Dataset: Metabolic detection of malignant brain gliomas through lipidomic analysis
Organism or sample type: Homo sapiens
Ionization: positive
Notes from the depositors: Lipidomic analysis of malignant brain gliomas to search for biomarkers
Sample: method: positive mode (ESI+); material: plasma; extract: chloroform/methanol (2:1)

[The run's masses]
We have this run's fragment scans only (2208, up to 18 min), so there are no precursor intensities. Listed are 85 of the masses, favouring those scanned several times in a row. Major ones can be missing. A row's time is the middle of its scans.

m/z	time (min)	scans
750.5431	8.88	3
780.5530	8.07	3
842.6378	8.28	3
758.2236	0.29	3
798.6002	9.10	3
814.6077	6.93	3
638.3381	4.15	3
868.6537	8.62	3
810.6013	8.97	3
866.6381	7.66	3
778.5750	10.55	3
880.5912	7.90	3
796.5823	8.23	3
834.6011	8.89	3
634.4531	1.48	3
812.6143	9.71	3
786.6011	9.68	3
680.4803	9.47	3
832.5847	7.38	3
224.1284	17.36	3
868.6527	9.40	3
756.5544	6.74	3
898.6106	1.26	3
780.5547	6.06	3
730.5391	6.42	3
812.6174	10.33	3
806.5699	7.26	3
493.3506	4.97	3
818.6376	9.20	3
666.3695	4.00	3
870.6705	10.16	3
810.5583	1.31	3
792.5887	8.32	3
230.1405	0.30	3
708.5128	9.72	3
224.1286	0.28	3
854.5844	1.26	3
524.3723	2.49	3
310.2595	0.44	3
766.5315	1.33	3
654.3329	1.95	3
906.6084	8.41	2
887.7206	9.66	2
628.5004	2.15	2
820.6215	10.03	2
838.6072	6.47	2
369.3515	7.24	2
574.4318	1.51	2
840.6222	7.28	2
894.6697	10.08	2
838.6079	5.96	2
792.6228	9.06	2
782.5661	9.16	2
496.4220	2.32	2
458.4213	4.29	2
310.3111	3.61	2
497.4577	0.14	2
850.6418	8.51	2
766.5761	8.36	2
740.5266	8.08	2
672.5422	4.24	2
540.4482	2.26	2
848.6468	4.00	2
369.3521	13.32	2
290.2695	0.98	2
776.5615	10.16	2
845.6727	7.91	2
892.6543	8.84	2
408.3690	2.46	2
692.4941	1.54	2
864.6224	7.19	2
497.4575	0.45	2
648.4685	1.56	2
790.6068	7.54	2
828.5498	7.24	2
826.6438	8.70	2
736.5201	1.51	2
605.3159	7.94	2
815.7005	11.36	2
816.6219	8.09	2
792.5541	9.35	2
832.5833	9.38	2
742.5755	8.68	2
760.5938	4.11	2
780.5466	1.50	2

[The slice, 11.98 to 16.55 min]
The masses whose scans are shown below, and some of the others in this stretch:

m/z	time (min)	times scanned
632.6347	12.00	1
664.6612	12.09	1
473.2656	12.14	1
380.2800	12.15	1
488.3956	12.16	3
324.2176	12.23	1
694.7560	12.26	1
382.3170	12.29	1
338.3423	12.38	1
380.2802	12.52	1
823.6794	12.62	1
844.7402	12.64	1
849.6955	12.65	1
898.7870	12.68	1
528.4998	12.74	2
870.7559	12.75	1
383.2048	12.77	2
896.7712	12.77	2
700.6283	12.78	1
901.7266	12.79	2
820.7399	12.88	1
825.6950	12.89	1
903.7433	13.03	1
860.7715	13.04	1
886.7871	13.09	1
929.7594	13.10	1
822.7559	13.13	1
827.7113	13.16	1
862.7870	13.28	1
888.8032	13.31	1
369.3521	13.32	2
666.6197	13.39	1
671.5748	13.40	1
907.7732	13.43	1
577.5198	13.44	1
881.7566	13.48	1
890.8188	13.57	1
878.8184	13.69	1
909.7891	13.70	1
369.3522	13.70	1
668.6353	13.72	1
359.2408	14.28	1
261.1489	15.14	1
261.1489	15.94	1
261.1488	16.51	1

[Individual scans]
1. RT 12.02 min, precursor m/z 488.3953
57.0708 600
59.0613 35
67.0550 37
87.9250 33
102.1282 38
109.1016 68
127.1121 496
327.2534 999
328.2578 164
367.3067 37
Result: Tentative composition C27H54NO6+.
Peak formulas, by exact mass:
327.2534 C19H35O4+
127.1121 C8H15O+
109.1016 C8H13+
57.0708 C4H9+

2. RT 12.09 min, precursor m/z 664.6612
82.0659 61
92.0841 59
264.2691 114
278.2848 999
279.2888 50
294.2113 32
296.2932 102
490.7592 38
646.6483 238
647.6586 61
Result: A weak lead: Cer 43:1;O2, C43H85NO3, [M+H]+. A better scan would help confirm this. Estimated probability 0.64.
Peak formulas, by exact mass:
278.2848 C19H36N+
264.2691 C18H34N+
82.0659 C5H8N+

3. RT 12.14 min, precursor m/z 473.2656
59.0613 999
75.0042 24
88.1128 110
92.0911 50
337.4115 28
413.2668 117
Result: Low-mass fragments fit 88.1128 C5H14N+, 59.0613 C2H7N2+. Tentative formulas, best first: C26H37N2O6+ 0.45.

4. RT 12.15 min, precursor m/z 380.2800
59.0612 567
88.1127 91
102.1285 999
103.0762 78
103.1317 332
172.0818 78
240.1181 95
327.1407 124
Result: Tentative composition C22H38NO4+. Much of the strong signal is not assigned to this ion.

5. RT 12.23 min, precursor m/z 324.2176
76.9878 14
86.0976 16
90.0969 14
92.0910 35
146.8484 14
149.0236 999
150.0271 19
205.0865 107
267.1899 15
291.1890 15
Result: [M+NH4]+ of C18H26O4; a weak lead is 2-O-(3-methylbutyl) 1-O-pentyl benzene-1,2-dicarboxylate, CCCCCOC(=O)c1ccccc1C(=O)OCCC(C)C or something close to it. Estimated probability 0.50. Likely class: Benzene and substituted derivatives.
Peak formulas, by exact mass:
149.0236 C8H5O3+

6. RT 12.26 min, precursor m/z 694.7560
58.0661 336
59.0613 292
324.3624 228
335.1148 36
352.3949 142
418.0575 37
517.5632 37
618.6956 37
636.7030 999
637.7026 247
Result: Low-mass fragments fit 59.0613 C2H7N2+, 58.0661 C3H8N+. Tentative formulas, best first: C45H96N3O+ 0.34.

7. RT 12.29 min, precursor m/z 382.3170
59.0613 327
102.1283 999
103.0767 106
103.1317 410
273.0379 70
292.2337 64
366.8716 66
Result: Low-mass fragments fit 102.1283 C6H16N+, 59.0613 C2H7N2+.

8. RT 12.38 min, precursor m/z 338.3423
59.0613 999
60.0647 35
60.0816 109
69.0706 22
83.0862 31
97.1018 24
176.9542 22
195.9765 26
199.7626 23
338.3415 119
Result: Tentative composition C22H44NO+. This spectrum alone may not be enough to confirm it. Much of the strong signal is not assigned to this ion.

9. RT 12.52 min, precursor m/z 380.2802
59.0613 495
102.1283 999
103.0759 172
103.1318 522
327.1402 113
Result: Tentative composition C22H38NO4+. A better scan would help confirm this. Estimated probability 0.80.
Peak formulas, by exact mass:
103.0759 C5H11O2+
102.1283 C6H16N+

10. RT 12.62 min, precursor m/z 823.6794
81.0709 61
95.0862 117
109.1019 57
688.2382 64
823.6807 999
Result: Tentative composition C51H92NaO6+.
Peak formulas, by exact mass:
823.6807 C51H92NaO6+ (precursor)
109.1019 C8H13+
95.0862 C7H11+
81.0709 C6H9+

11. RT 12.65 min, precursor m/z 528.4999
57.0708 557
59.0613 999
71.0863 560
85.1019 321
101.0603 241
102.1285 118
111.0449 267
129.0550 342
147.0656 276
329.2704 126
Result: Likely formula C32H62O4 ([M+NH4]+, ion C32H66NO4+). Estimated probability 0.91. Likely class: Fatty Acyls.
Peak formulas, by exact mass:
329.2704 C19H37O4+
147.0656 C6H11O4+
129.0550 C6H9O3+
111.0449 C6H7O2+
101.0603 C5H9O2+
85.1019 C6H13+
71.0863 C5H11+
57.0708 C4H9+
Possible structures for C32H62O4 [M+NH4]+ (probability):
bis(11-methyldodecyl) hexanedioate, CC(C)CCCCCCCCCCOC(=O)CCCCC(=O)OCCCCCCCCCCC(C)C: 16%
ditridecyl hexanedioate, CCCCCCCCCCCCCOC(=O)CCCCC(=O)OCCCCCCCCCCCCC: 12%
other: 72%

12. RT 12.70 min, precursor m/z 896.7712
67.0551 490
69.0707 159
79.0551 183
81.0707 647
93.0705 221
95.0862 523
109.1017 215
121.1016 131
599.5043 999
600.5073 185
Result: [M+NH4]+ of TG 54:6, C57H98O6 (rule-based lipid annotation).
Peak formulas, by exact mass:
599.5043 C39H67O4+
121.1016 C9H13+
109.1017 C8H13+
95.0862 C7H11+
93.0705 C7H9+
81.0707 C6H9+
79.0551 C6H7+
69.0707 C5H9+
67.0551 C5H7+

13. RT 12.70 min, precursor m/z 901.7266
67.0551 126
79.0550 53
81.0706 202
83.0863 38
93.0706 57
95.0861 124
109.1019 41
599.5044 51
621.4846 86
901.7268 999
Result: Appears at about the same time as scan 12, and the two masses fit one molecule, C57H98O6, as [M+NH4]+ there and [M+Na]+ here. The ion is then C57H98NaO6+.
Peak formulas, by exact mass:
901.7268 C57H98NaO6+ (precursor)
109.1019 C8H13+
95.0861 C7H11+
93.0706 C7H9+
83.0863 C6H11+
81.0706 C6H9+
79.0550 C6H7+
67.0551 C5H7+

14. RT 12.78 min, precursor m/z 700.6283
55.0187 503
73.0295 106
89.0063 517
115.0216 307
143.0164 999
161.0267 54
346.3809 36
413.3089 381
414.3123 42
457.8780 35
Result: Tentative composition C42H86NO4S+. Estimated probability 0.58.
Peak formulas, by exact mass:
143.0164 C6H7O2S+
115.0216 C5H7OS+
89.0063 C3H5OS+
73.0295 C3H5O2+
55.0187 C3H3O+
Possible structures for C42H82O4S [M+NH4]+ (probability):
CC(C)CCCCCCCCCCCCCCCOC(=O)CCSCCC(=O)OCCCCCCCCCCCCCCCC(C)C: 20%
octadecyl 3-(3-octadecoxy-3-oxopropyl)sulfanylpropanoate, CCCCCCCCCCCCCCCCCCOC(=O)CCSCCC(=O)OCCCCCCCCCCCCCCCCCC: 11%
CCCCCCCCC(CCCCCCCC)COC(=O)CCSCCC(=O)OCC(CCCCCCCC)CCCCCCCC: 7%
other: 62%

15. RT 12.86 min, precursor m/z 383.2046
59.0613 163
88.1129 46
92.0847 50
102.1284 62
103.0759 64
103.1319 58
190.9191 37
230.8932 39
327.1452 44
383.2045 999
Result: Ion formula C18H32NaO7+; adduct and structure open. This ion alone may not settle the call.

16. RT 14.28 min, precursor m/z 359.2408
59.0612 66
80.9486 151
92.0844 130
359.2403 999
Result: Ion formula C17H36NaO6+; adduct and structure open. This ion alone may not settle the call.

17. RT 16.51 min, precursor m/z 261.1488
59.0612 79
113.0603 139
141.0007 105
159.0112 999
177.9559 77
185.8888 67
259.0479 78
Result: Low-mass fragments fit 113.0603 C6H9O2+, 59.0612 C2H7N2+.

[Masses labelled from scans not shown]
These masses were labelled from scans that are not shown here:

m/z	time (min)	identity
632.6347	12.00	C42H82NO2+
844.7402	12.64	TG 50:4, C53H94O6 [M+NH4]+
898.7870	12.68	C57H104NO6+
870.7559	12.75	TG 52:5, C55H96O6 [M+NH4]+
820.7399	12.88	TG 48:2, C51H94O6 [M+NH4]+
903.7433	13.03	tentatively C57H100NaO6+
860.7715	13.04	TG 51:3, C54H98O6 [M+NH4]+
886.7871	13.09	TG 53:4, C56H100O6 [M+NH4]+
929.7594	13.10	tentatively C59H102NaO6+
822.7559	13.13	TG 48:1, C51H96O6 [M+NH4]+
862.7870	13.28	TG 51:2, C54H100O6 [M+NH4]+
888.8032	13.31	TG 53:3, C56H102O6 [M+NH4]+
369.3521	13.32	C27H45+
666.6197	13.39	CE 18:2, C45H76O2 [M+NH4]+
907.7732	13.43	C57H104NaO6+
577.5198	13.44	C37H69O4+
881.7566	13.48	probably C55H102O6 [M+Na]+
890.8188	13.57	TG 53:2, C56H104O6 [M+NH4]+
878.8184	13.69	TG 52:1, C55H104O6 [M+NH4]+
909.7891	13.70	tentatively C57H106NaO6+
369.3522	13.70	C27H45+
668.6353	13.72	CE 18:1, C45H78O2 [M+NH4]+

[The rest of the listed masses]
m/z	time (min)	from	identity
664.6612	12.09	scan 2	tentatively Cer 43:1;O2, C43H85NO3 [M+H]+
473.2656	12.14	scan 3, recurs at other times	no label (perhaps background, or a peak's tail)
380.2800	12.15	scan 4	tentatively C22H38NO4+ (the spectrum may be mixed)
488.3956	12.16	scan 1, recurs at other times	tentatively C27H54NO6+ (perhaps background, or a peak's tail)
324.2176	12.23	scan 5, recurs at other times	tentatively 2-O-(3-methylbutyl) 1-O-pentyl benzene-1,2-dicarboxylate or an isomer, C18H26O4 [M+NH4]+, usually a lab contaminant (perhaps background, or a peak's tail)
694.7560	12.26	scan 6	no label
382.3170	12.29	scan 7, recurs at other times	no label (perhaps background, or a peak's tail)
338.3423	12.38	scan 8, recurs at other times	tentatively C22H44NO+ (the spectrum may be mixed) (perhaps background, or a peak's tail)
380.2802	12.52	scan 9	tentatively C22H38NO4+
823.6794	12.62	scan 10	tentatively C51H92NaO6+
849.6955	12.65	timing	probably [M+Na]+ of the molecule that gives 844.7402 (TG 50:4)
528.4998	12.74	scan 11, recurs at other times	probably C32H62O4 [M+NH4]+ (perhaps background, or a peak's tail)
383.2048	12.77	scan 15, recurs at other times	probably C18H32NaO7+ (perhaps background, or a peak's tail)
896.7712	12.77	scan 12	TG 54:6, C57H98O6 [M+NH4]+
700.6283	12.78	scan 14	tentatively C42H86NO4S+
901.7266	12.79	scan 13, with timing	probably [M+Na]+ of the molecule that gives 896.7712 (TG 54:6)
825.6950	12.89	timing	probably [M+Na]+ of the molecule that gives 820.7399 (TG 48:2)
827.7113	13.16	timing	probably [M+Na]+ of the molecule that gives 822.7559 (TG 48:1)
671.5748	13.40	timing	probably [M+Na]+ of the molecule that gives 666.6197 (CE 18:2)
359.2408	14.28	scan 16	probably C17H36NaO6+
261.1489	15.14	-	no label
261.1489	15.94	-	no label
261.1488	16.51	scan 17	no label

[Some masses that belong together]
- At 12.64 min, 2 masses probably come from one molecule, TG 50:4 (C53H94O6): 844.7402 [M+NH4]+ and 849.6955 [M+Na]+.
- At 12.77 min, 2 masses probably come from one molecule, TG 54:6 (C57H98O6): 896.7712 [M+NH4]+ and 901.7266 [M+Na]+.
- At 12.88 min, 2 masses probably come from one molecule, TG 48:2 (C51H94O6): 820.7399 [M+NH4]+ and 825.6950 [M+Na]+.
- At 13.13 min, 2 masses probably come from one molecule, TG 48:1 (C51H96O6): 822.7559 [M+NH4]+ and 827.7113 [M+Na]+.
- At 13.39 min, 2 masses probably come from one molecule, CE 18:2 (C45H76O2): 666.6197 [M+NH4]+ and 671.5748 [M+Na]+.